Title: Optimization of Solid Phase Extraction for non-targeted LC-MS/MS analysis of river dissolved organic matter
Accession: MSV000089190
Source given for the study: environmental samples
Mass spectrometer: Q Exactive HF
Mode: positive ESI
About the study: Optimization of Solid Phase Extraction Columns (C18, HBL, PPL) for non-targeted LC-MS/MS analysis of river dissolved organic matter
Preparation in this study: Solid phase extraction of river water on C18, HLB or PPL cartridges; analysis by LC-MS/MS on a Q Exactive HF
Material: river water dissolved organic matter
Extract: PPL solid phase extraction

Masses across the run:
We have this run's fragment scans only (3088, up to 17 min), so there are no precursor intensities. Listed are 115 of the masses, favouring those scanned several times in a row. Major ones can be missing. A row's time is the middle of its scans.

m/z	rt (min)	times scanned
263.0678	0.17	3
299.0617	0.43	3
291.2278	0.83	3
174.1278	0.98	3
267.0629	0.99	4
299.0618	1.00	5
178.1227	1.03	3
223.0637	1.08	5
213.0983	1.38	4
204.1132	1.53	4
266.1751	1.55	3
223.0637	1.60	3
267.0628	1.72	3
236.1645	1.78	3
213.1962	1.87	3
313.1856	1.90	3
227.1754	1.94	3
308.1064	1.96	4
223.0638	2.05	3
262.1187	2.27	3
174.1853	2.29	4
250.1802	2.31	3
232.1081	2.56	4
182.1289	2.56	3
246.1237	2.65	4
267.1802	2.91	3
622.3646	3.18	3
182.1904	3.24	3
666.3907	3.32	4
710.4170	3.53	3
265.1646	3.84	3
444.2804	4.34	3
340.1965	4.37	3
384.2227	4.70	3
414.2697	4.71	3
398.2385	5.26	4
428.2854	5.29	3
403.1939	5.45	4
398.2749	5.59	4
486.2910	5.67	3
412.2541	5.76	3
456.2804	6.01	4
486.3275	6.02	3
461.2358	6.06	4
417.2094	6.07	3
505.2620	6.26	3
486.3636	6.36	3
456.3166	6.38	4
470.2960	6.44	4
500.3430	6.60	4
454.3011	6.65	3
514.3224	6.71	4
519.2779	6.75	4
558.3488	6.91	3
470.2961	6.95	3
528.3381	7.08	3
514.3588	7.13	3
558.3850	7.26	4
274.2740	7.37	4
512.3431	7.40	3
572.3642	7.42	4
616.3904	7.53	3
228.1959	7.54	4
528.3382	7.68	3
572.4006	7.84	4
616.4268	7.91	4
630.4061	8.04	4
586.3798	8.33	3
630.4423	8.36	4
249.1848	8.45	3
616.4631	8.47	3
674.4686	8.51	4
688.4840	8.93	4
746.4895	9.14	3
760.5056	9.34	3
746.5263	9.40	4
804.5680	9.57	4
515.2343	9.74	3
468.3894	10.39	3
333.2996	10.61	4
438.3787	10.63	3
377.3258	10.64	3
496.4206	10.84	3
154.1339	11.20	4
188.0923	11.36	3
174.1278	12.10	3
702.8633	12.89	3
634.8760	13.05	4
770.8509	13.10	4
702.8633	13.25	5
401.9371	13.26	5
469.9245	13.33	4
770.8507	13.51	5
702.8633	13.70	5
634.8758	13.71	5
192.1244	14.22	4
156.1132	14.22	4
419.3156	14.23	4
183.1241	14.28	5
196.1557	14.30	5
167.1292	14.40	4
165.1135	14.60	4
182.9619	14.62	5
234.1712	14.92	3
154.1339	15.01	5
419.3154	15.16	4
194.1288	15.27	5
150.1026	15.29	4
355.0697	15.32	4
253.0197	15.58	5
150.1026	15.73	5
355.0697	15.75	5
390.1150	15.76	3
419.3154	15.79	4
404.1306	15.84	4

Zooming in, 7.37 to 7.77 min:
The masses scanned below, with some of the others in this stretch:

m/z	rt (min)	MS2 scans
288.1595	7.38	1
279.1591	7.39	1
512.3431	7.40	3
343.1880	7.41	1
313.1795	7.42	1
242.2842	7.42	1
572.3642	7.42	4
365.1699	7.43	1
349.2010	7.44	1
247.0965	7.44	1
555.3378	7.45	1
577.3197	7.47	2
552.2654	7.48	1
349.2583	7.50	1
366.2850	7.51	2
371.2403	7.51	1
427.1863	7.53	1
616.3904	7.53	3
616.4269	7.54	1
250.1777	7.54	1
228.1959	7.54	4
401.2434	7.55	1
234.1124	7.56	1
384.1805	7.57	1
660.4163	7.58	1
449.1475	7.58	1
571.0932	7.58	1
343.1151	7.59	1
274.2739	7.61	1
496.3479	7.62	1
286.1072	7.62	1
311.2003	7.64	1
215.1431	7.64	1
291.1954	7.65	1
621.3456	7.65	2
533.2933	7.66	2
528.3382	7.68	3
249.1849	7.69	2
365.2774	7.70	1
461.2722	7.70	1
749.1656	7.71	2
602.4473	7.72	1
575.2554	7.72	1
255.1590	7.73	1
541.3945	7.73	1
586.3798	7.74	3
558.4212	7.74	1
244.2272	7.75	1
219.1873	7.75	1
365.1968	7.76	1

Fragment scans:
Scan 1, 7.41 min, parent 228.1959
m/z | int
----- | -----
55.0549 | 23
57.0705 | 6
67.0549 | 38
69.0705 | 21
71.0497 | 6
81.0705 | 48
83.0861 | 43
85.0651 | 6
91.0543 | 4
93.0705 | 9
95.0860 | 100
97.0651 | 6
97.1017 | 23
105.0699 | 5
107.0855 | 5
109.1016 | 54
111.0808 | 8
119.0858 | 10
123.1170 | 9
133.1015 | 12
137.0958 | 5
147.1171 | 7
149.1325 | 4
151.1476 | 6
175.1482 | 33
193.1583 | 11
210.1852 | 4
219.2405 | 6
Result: The ion is C13H26NO2+. Likely class: Fatty Acyls.
Assigned peaks: 210.1852 C13H24NO+ loss of H2O; 193.1583 C13H21O+ loss of H2O + NH3; 175.1482 C13H19+ loss of 2 H2O + NH3; 151.1476 C11H19+ loss of C2H7NO2; 149.1325 C11H17+; 147.1171 C11H15+; 133.1015 C10H13+; 123.1170 C9H15+ loss of C4H11NO2; 119.0858 C9H11+; 111.0808 C7H11O+ loss of C6H15NO; 109.1016 C8H13+ loss of C5H13NO2; 107.0855 C8H11+; 105.0699 C8H9+; 97.1017 C7H13+ loss of C6H13NO2; 97.0651 C6H9O+ loss of C7H17NO; 95.0860 C7H11+ loss of C6H15NO2; 93.0705 C7H9+; 91.0543 C7H7+; 85.0651 C5H9O+ loss of C8H17NO; 83.0861 C6H11+ loss of C7H15NO2; 81.0705 C6H9+ loss of C7H17NO2; 71.0497 C4H7O+ loss of C9H19NO; 69.0705 C5H9+ loss of C8H17NO2; 67.0549 C5H7+ loss of C8H19NO2; 57.0705 C4H9+ loss of C9H17NO2; 55.0549 C4H7+ loss of C9H19NO2

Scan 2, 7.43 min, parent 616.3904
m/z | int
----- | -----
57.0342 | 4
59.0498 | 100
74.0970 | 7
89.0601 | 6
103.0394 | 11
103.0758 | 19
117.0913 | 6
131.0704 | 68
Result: Ion C28H58NO13+, likely [M+NH4]+ of C28H54O13; structure open. Likely class: Carboxylic acids and derivatives.
Assigned peaks: 131.0704 C6H11O3+; 117.0913 C6H13O2+; 103.0758 C5H11O2+; 103.0394 C4H7O3+; 89.0601 C4H9O2+; 59.0498 C3H7O+; 57.0342 C3H5O+
Candidates for C28H54O13 [M+NH4]+, with the chance of each: CC(C)(C)OC(=O)COCCOCCOCCOCCOCCOCCOCCOCCOCC(=O)OC(C)(C)C: 0.12; not listed: 0.88

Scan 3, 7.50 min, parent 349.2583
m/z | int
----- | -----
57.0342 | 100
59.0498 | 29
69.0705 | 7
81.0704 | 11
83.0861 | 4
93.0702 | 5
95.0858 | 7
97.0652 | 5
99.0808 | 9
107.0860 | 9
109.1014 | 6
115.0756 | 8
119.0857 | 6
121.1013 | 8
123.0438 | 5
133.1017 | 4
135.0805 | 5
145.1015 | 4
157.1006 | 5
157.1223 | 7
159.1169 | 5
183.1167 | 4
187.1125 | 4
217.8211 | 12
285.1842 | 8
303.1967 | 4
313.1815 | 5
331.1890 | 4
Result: The ion is C18H37O6+.
Assigned peaks: 187.1125 C13H15O+; 183.1167 C14H15+; 159.1169 C12H15+; 157.1223 C9H17O2+ loss of C9H20O4; 157.1006 C12H13+; 145.1015 C11H13+; 135.0805 C9H11O+; 133.1017 C10H13+; 123.0438 C7H7O2+; 121.1013 C9H13+; 119.0857 C9H11+; 115.0756 C6H11O2+; 109.1014 C8H13+; 107.0860 C8H11+; 99.0808 C6H11O+; 97.0652 C6H9O+; 95.0858 C7H11+; 93.0702 C7H9+; 83.0861 C6H11+; 81.0704 C6H9+; 69.0705 C5H9+; 59.0498 C3H7O+; 57.0342 C3H5O+

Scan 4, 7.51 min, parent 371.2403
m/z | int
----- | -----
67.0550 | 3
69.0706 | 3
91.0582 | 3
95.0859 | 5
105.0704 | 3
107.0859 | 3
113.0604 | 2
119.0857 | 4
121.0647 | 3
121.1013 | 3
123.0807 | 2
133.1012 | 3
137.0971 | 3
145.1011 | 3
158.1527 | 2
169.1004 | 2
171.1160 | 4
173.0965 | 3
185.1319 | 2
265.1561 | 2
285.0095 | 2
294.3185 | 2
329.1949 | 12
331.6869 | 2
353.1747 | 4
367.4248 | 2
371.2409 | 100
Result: Ion C18H36NaO6+, likely [M+Na]+ of C18H36O6; structure open. Another ion of the same compound would help confirm this.
Assigned peaks: 371.2409 C18H36NaO6+ (precursor); 329.1949 C15H30NaO6+ loss of C3H6; 185.1319 C14H17+; 173.0965 C12H13O+; 145.1011 C11H13+; 137.0971 C9H13O+; 133.1012 C10H13+; 123.0807 C8H11O+; 121.1013 C9H13+; 121.0647 C8H9O+; 119.0857 C9H11+; 113.0604 C6H9O2+; 107.0859 C8H11+; 105.0704 C8H9+; 95.0859 C7H11+; 69.0706 C5H9+; 67.0550 C5H7+

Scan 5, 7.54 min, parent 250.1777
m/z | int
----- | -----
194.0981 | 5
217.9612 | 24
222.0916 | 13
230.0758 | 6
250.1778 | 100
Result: The ion is C13H25NNaO2+. Another ion of the same compound would help confirm this.

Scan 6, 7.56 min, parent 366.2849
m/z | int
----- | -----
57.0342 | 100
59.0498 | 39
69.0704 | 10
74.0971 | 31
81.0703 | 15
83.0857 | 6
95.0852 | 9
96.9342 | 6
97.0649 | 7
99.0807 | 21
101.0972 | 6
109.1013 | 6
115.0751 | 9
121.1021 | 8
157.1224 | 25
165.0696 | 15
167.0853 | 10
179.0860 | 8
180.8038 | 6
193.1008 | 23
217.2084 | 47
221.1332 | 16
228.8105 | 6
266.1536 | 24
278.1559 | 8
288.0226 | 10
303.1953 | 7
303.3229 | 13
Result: Comes out with scan 4, and together they fit one molecule, C18H36O6, as [M+Na]+ there and [M+NH4]+ here. So this ion is probably C18H40NO6+.
Assigned peaks: 157.1224 C9H17O2+; 121.1021 C9H13+; 115.0751 C6H11O2+; 109.1013 C8H13+; 101.0972 C6H13O+; 99.0807 C6H11O+; 97.0649 C6H9O+; 95.0852 C7H11+; 83.0857 C6H11+; 81.0703 C6H9+; 74.0971 C4H12N+; 69.0704 C5H9+; 59.0498 C3H7O+; 57.0342 C3H5O+

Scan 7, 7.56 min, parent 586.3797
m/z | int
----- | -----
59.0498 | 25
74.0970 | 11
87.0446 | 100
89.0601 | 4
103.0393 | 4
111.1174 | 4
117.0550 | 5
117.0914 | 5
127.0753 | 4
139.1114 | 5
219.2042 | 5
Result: Ion C27H56NO12+, likely [M+NH4]+ of C27H52O12; structure open. A better scan would help confirm this.
Assigned peaks: 139.1114 C9H15O+; 127.0753 C7H11O2+; 117.0914 C6H13O2+; 117.0550 C5H9O3+; 111.1174 C8H15+; 103.0393 C4H7O3+; 89.0601 C4H9O2+; 87.0446 C4H7O2+; 59.0498 C3H7O+

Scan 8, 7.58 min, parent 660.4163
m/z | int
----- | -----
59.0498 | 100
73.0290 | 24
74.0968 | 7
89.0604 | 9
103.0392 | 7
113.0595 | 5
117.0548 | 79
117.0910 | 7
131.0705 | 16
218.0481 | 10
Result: Ion C30H62NO14+, likely [M+NH4]+ of C30H58O14; structure open. Likely class: Carboxylic acids and derivatives.
Assigned peaks: 131.0705 C6H11O3+; 117.0910 C6H13O2+; 117.0548 C5H9O3+; 113.0595 C6H9O2+; 103.0392 C4H7O3+; 89.0604 C4H9O2+; 73.0290 C3H5O2+; 59.0498 C3H7O+
Candidates for C30H58O14 [M+NH4]+, with the chance of each: CCOC(=O)CCOCCOCCOCCOCCOCCOCCOCCOCCOCCOCCC(=O)OC(C)(C)C: 0.28; CCOC(=O)CCOCCOCCOCCOCCOCCOCCOCCOCCOCCOCCOC1CCCCO1: 0.06; CC(C)(C)OC(=O)COCCOCCOCCOCCOCCOCCOCCOCCOCCOCC(=O)OC(C)(C)C: 0.05; not listed: 0.61

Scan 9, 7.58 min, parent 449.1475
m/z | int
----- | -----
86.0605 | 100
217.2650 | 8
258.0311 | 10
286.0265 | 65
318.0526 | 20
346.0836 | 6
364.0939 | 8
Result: Ion C22H26ClN2O6+, likely [M+H]+ of C22H25ClN2O6; structure open.
Assigned peaks: 346.0836 C18H17ClNO4+ loss of C4H9NO2; 318.0526 C16H13ClNO4+ loss of C6H13NO2; 286.0265 C15H9ClNO3+ loss of C7H17NO3; 258.0311 C14H9ClNO2+ loss of C8H17NO4; 86.0605 C4H8NO+
Candidates for C22H25ClN2O6 [M+H]+, with the chance of each: CCOC(=O)c1c(COCCNC(C)=O)nc(C)c(C(=O)OC)c1-c1ccccc1Cl (in silico): 0.20; not listed: 0.80

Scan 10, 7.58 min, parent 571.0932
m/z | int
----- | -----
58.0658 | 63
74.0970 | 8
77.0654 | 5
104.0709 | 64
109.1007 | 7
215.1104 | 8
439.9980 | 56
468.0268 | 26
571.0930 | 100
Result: Low-mass fragments fit 104.0709 C4H10NO2+, 74.0970 C4H12N+.

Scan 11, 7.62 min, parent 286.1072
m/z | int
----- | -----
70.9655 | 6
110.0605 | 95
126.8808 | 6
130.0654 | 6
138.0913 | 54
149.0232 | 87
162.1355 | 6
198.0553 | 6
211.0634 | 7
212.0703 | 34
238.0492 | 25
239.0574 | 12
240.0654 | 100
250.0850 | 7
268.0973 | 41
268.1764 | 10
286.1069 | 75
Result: Ion C16H16NO4+, likely [M+H]+ of C16H15NO4; structure open. Likely class: Benzene and substituted derivatives.
Assigned peaks: 286.1069 C16H16NO4+ (precursor); 268.0973 C16H14NO3+ loss of H2O; 240.0654 C14H10NO3+ loss of C2H6O; 239.0574 C14H9NO3+•; 212.0703 C13H10NO2+ loss of C3H6O2; 198.0553 C12H8NO2+ loss of C4H8O2; 149.0232 C8H5O3+ loss of C8H11NO; 138.0913 C8H12NO+ loss of C8H4O3; 130.0654 C9H8N+ loss of C7H8O4; 110.0605 C6H8NO+ loss of C10H8O3

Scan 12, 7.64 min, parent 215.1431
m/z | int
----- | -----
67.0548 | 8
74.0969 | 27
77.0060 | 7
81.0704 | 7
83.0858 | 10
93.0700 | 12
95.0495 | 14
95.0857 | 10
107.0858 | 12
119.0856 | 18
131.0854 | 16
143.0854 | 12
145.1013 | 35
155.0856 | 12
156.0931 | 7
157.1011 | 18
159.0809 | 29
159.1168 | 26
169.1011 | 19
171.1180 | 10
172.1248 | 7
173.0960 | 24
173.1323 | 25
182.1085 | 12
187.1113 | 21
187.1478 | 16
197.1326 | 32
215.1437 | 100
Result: The ion is C15H19O+.
Assigned peaks: 215.1437 C15H19O+ (precursor); 197.1326 C15H17+ loss of H2O; 187.1478 C14H19+ loss of CO; 187.1113 C13H15O+ loss of C2H4; 182.1085 C14H14+•; 173.1323 C13H17+ loss of C2H2O; 173.0960 C12H13O+ loss of C3H6; 172.1248 C13H16+•; 171.1180 C13H15+ loss of C2H4O; 169.1011 C13H13+ loss of C2H6O; 159.1168 C12H15+ loss of C3H4O; 159.0809 C11H11O+ loss of C4H8; 157.1011 C12H13+ loss of C3H6O; 156.0931 C12H12+•; 155.0856 C12H11+ loss of C3H8O; 145.1013 C11H13+ loss of C4H6O; 143.0854 C11H11+ loss of C4H8O; 131.0854 C10H11+ loss of C5H8O; 119.0856 C9H11+ loss of C6H8O; 107.0858 C8H11+ loss of C7H8O; 95.0857 C7H11+ loss of C8H8O; 95.0495 C6H7O+ loss of C9H12; 93.0700 C7H9+ loss of C8H10O; 83.0858 C6H11+ loss of C9H8O; 81.0704 C6H9+ loss of C9H10O; 67.0548 C5H7+ loss of C10H12O

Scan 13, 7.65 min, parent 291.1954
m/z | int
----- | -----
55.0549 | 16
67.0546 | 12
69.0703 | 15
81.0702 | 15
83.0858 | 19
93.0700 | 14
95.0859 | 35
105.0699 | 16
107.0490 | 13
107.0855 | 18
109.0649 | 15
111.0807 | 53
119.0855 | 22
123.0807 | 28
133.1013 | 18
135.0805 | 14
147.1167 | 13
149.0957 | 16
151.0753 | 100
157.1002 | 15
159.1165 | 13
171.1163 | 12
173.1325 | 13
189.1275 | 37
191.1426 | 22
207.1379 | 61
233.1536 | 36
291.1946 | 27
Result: The ion is C18H27O3+.
Assigned peaks: 291.1946 C18H27O3+ (precursor); 233.1536 C15H21O2+ loss of C3H6O; 207.1379 C13H19O2+ loss of C5H8O; 191.1426 C13H19O+ loss of C5H8O2; 189.1275 C13H17O+ loss of C5H10O2; 173.1325 C13H17+ loss of C5H10O3; 171.1163 C13H15+ loss of C5H12O3; 159.1165 C12H15+ loss of C6H12O3; 151.0753 C9H11O2+ loss of C9H16O; 149.0957 C10H13O+ loss of C8H14O2; 147.1167 C11H15+ loss of C7H12O3; 135.0805 C9H11O+ loss of C9H16O2; 133.1013 C10H13+ loss of C8H14O3; 123.0807 C8H11O+ loss of C10H16O2; 119.0855 C9H11+ loss of C9H16O3; 111.0807 C7H11O+ loss of C11H16O2; 109.0649 C7H9O+ loss of C11H18O2; 107.0855 C8H11+ loss of C10H16O3; 107.0490 C7H7O+ loss of C11H20O2; 105.0699 C8H9+ loss of C10H18O3; 95.0859 C7H11+ loss of C11H16O3; 93.0700 C7H9+ loss of C11H18O3; 83.0858 C6H11+; 81.0702 C6H9+; 69.0703 C5H9+; 67.0546 C5H7+; 55.0549 C4H7+

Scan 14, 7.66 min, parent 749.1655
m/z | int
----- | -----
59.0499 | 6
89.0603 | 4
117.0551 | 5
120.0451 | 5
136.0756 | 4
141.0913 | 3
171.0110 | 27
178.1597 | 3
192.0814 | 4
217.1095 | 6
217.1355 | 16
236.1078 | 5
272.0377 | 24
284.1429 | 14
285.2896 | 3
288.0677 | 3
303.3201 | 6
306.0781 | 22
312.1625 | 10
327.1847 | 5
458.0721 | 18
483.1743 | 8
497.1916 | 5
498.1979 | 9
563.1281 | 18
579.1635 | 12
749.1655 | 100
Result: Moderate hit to Acid Blue 9, CCN(Cc1cccc(S(=O)(=O)O)c1)c1ccc(C(=C2C=CC(=[N+](CC)Cc3cccc(S(=O)(=O)O)c3)C=C2)c2ccccc2S(=O)(=O)O)cc1; C37H37N2O9S3 as [M]+. The formula is firmer than the structure. Belongs to Benzenoids / Benzene and substituted derivatives.
Assigned peaks: 749.1655 C37H37N2O9S3+ (precursor); 579.1635 C30H31N2O6S2+ loss of C7H6O3S; 498.1979 C30H30N2O3S+•; 497.1916 C30H29N2O3S+; 483.1743 C29H27N2O3S+; 306.0781 C12H18O7S+•; 284.1429 C21H18N+; 272.0377 C14H10NO3S+; 236.1078 C16H14NO+; 192.0814 C14H10N+; 171.0110 C7H7O3S+; 120.0451 C7H6NO+

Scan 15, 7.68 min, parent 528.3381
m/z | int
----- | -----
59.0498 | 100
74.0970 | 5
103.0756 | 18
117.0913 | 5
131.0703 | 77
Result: Ion C24H50NO11+, likely [M+NH4]+ of C24H46O11; structure open.
Assigned peaks: 131.0703 C6H11O3+; 117.0913 C6H13O2+; 103.0756 C5H11O2+; 59.0498 C3H7O+

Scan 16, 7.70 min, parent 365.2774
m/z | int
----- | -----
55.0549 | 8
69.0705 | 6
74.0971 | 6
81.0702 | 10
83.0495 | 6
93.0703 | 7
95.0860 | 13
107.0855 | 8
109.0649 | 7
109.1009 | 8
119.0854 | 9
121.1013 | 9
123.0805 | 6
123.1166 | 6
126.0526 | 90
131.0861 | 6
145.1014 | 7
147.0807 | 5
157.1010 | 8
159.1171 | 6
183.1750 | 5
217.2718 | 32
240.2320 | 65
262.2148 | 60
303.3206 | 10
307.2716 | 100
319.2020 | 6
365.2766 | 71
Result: Likely Lauramidopropyl betaine, CCCCCCCCCCCC(=O)NCCC[N+](C)(C)CC(=O)[O-] or a close isomer (C19H38N2O3, [M+Na]+).
Assigned peaks: 365.2766 C19H38N2NaO3+ (precursor); 307.2716 C17H36N2NaO+ loss of C2H2O2; 262.2148 C15H29NNaO+ loss of C4H9NO2; 240.2320 C15H30NO+ loss of C4H8NNaO2; 183.1750 C12H23O+ loss of C7H15N2NaO2; 159.1171 C12H15+; 157.1010 C12H13+; 147.0807 C10H11O+; 145.1014 C11H13+; 131.0861 C10H11+; 126.0526 C4H9NNaO2+; 123.1166 C9H15+; 123.0805 C8H11O+; 121.1013 C9H13+; 119.0854 C9H11+; 109.1009 C8H13+; 109.0649 C7H9O+; 107.0855 C8H11+; 95.0860 C7H11+; 93.0703 C7H9+; 83.0495 C5H7O+; 81.0702 C6H9+; 74.0971 C4H12N+; 69.0705 C5H9+; 55.0549 C4H7+

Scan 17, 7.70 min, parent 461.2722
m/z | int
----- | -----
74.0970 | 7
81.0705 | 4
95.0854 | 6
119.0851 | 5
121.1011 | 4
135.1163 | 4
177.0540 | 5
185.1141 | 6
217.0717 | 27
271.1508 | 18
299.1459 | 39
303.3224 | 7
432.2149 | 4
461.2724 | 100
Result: Low-mass fragments fit 121.1011 C9H13+, 95.0854 C7H11+, 74.0970 C4H12N+.

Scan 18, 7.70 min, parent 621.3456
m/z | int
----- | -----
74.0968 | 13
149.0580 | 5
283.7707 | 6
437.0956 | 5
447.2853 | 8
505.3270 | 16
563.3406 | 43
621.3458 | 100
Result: The ion is C28H54NaO13+. Another ion of the same compound would help confirm this.

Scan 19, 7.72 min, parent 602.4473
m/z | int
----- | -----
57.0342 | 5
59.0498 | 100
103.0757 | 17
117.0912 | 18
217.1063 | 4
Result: Ion C29H64NO11+, likely [M+NH4]+ of C29H60O11; structure open. Likely class: Organooxygen compounds.
Assigned peaks: 117.0912 C6H13O2+; 103.0757 C5H11O2+; 59.0498 C3H7O+; 57.0342 C3H5O+
Candidates for C29H60O11 [M+NH4]+, with the chance of each: CC(O)COC(C)COC(C)COC(C)COC(C)COC(C)COC(C)COC(C)COC(C)COCCO (in silico): 0.13; CC(CO)OCC(C)OCC(C)OCC(C)OCC(C)OCC(C)OCC(C)OCC(C)OCC(C)OCCO (in silico): 0.09; CCOCC(O)COC(C)COC(C)COC(C)COC(C)COC(C)COC(C)COC(C)COC(C)CO: 0.04; not listed: 0.74

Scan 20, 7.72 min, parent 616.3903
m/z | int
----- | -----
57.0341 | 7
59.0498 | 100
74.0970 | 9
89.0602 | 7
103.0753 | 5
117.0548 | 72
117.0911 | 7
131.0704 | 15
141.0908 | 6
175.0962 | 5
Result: Ion C28H58NO13+, likely [M+NH4]+ of C28H54O13; structure open.
Assigned peaks: 175.0962 C8H15O4+; 141.0908 C8H13O2+; 131.0704 C6H11O3+; 117.0911 C6H13O2+; 117.0548 C5H9O3+; 103.0753 C5H11O2+; 89.0602 C4H9O2+; 59.0498 C3H7O+; 57.0341 C3H5O+
Candidates for C28H54O13 [M+NH4]+, with the chance of each: CCOC(=O)CCOCCOCCOCCOCCOCCOCCOCCOCCOCCC(=O)OC(C)(C)C: 0.24; not listed: 0.76

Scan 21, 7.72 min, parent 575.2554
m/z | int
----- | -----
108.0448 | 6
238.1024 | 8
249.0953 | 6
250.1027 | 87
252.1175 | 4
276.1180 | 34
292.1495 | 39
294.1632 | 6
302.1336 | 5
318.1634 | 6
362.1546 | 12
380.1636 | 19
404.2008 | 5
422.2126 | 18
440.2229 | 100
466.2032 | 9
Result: Tentative: para-Hydroxyatorvastatin (C33H35FN2O6, [M+H]+), CC(C)c1c(C(=O)Nc2ccc(O)cc2)c(-c2ccccc2)c(-c2ccc(F)cc2)n1CCC(O)CC(O)CC(=O)O, or a close isomer. The spectrum does not separate it from ortho-Hydroxyatorvastatin (CC(C)c1c(C(=O)Nc2ccccc2O)c(-c2ccccc2)c(-c2ccc(F)cc2)n1CCC(O)CC(O)CC(=O)O).
Assigned peaks: 404.2008 C29H26NO+ loss of C4H10FNO5; 302.1336 C21H17FN+; 292.1495 C20H19FN+; 276.1180 C19H15FN+; 250.1027 C17H13FN+; 238.1024 C16H13FN+

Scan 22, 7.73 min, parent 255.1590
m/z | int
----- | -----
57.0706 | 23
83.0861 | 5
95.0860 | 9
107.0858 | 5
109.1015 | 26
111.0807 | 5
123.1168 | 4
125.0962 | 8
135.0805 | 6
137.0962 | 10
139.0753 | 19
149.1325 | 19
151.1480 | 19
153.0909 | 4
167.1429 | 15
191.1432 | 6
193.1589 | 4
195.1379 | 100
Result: Ion C14H23O4+, likely [M+H]+ of C14H22O4; structure open.
Assigned peaks: 195.1379 C12H19O2+ loss of C2H4O2; 193.1589 C13H21O+ loss of CH2O3; 191.1432 C13H19O+ loss of CH2O2 + H2O; 167.1429 C11H19O+ loss of C3H4O3; 153.0909 C9H13O2+ loss of C5H10O2; 151.1480 C11H19+ loss of C3H4O4; 149.1325 C11H17+ loss of C3H6O4; 139.0753 C8H11O2+ loss of C6H12O2; 137.0962 C9H13O+ loss of C5H10O3; 135.0805 C9H11O+ loss of C5H12O3; 125.0962 C8H13O+ loss of C6H10O3; 123.1168 C9H15+ loss of C5H8O4; 111.0807 C7H11O+ loss of C7H12O3; 109.1015 C8H13+ loss of C6H10O4; 107.0858 C8H11+ loss of C6H12O4; 95.0860 C7H11+ loss of C7H12O4; 83.0861 C6H11+ loss of C8H12O4; 57.0706 C4H9+ loss of C10H14O4

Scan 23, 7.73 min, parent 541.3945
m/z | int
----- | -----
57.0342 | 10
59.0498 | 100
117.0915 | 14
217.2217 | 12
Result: Putatively PPG (9) (C27H56O10, [M+H]+): C(C)(COC(C)COC(C)CO)OCC(C)OCC(C)OCC(C)OCC(C)OCC(C)OCC(C)O. Compound class: Organooxygen compounds.
Assigned peaks: 117.0915 C6H13O2+; 59.0498 C3H7O+; 57.0342 C3H5O+

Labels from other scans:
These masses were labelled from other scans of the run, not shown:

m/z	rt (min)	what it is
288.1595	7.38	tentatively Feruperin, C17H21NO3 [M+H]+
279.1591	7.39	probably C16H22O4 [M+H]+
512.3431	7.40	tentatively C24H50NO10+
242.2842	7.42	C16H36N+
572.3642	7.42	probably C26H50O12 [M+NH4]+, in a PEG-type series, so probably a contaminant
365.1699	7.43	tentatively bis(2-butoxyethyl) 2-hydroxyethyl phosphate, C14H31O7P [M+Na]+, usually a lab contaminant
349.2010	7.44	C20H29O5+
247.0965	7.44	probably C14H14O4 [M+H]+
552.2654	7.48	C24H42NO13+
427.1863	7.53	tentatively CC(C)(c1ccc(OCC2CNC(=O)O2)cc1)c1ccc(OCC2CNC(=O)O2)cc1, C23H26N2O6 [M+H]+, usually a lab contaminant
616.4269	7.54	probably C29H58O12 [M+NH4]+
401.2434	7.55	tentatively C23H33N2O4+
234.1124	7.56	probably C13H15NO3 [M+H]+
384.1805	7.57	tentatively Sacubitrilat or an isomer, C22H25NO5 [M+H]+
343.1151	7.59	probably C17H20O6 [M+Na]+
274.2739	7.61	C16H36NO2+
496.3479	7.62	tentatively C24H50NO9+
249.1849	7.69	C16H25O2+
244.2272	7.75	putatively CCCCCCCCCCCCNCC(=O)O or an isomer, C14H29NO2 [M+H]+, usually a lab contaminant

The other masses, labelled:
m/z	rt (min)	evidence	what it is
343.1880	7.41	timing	probably [M+H]+ of the molecule that gives 365.1699 (tentatively bis(2-butoxyethyl) 2-hydroxyethyl phosphate), usually a lab contaminant
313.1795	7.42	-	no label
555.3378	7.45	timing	probably [M+H]+ of the molecule that gives 572.3642 (C26H50O12), in a PEG-type series, so probably a contaminant
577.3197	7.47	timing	probably [M+Na]+ of the molecule that gives 572.3642 (C26H50O12), in a PEG-type series, so probably a contaminant
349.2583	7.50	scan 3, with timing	probably [M+H]+ of the molecule that gives 371.2403 (C18H36O6)
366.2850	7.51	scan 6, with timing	probably [M+NH4]+ of the molecule that gives 371.2403 (C18H36O6)
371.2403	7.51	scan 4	probably C18H36O6 [M+Na]+
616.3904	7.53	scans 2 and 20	probably C28H54O13 [M+NH4]+, in a PEG-type series, so probably a contaminant
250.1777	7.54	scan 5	probably C13H25NNaO2+
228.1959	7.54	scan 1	C13H26NO2+
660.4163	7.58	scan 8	probably C30H58O14 [M+NH4]+, in a PEG-type series, so probably a contaminant
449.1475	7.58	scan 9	probably C22H25ClN2O6 [M+H]+
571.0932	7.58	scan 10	no label
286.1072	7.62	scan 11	probably C16H15NO4 [M+H]+
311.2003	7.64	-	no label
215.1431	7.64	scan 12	C15H19O+
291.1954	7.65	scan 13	C18H27O3+
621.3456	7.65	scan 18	probably C28H54NaO13+
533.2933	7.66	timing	probably [M+Na]+ of the molecule that gives 528.3382 (C24H46O11), in a PEG-type series, so probably a contaminant
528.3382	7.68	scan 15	probably C24H46O11 [M+NH4]+, in a PEG-type series, so probably a contaminant
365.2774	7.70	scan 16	likely Lauramidopropyl betaine or an isomer, C19H38N2O3 [M+Na]+, usually a lab contaminant
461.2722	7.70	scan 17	no label
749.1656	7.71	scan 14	tentatively Acid Blue 9 or an isomer, C37H37N2O9S3 [M]+, usually a lab contaminant
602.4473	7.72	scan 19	probably C29H60O11 [M+NH4]+
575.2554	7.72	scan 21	tentatively para-Hydroxyatorvastatin or an isomer, C33H35FN2O6 [M+H]+
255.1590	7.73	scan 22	probably C14H22O4 [M+H]+
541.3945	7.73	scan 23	putatively PPG (9), C27H56O10 [M+H]+, usually a lab contaminant
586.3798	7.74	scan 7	probably C27H52O12 [M+NH4]+
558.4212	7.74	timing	probably [M+NH4]+ of the molecule that gives 541.3945 (putatively PPG (9)), usually a lab contaminant
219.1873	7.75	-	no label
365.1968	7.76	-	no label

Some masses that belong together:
- At 7.42 min, 3 masses probably come from one molecule, C26H50O12, in a PEG-type series, so probably a contaminant: 572.3642 [M+NH4]+, 555.3378 [M+H]+ and 577.3197 [M+Na]+.
- At 7.43 min, 2 masses probably come from one molecule, tentatively bis(2-butoxyethyl) 2-hydroxyethyl phosphate (C14H31O7P), usually a lab contaminant: 365.1699 [M+Na]+ and 343.1880 [M+H]+.
- At 7.51 min, 3 masses probably come from one molecule, C18H36O6: 371.2403 [M+Na]+, 349.2583 [M+H]+ and 366.2850 [M+NH4]+.
- At 7.68 min, 2 masses probably come from one molecule, C24H46O11, in a PEG-type series, so probably a contaminant: 528.3382 [M+NH4]+ and 533.2933 [M+Na]+.
- At 7.73 min, 2 masses probably come from one molecule, putatively PPG (9) (C27H56O10), usually a lab contaminant: 541.3945 [M+H]+ and 558.4212 [M+NH4]+.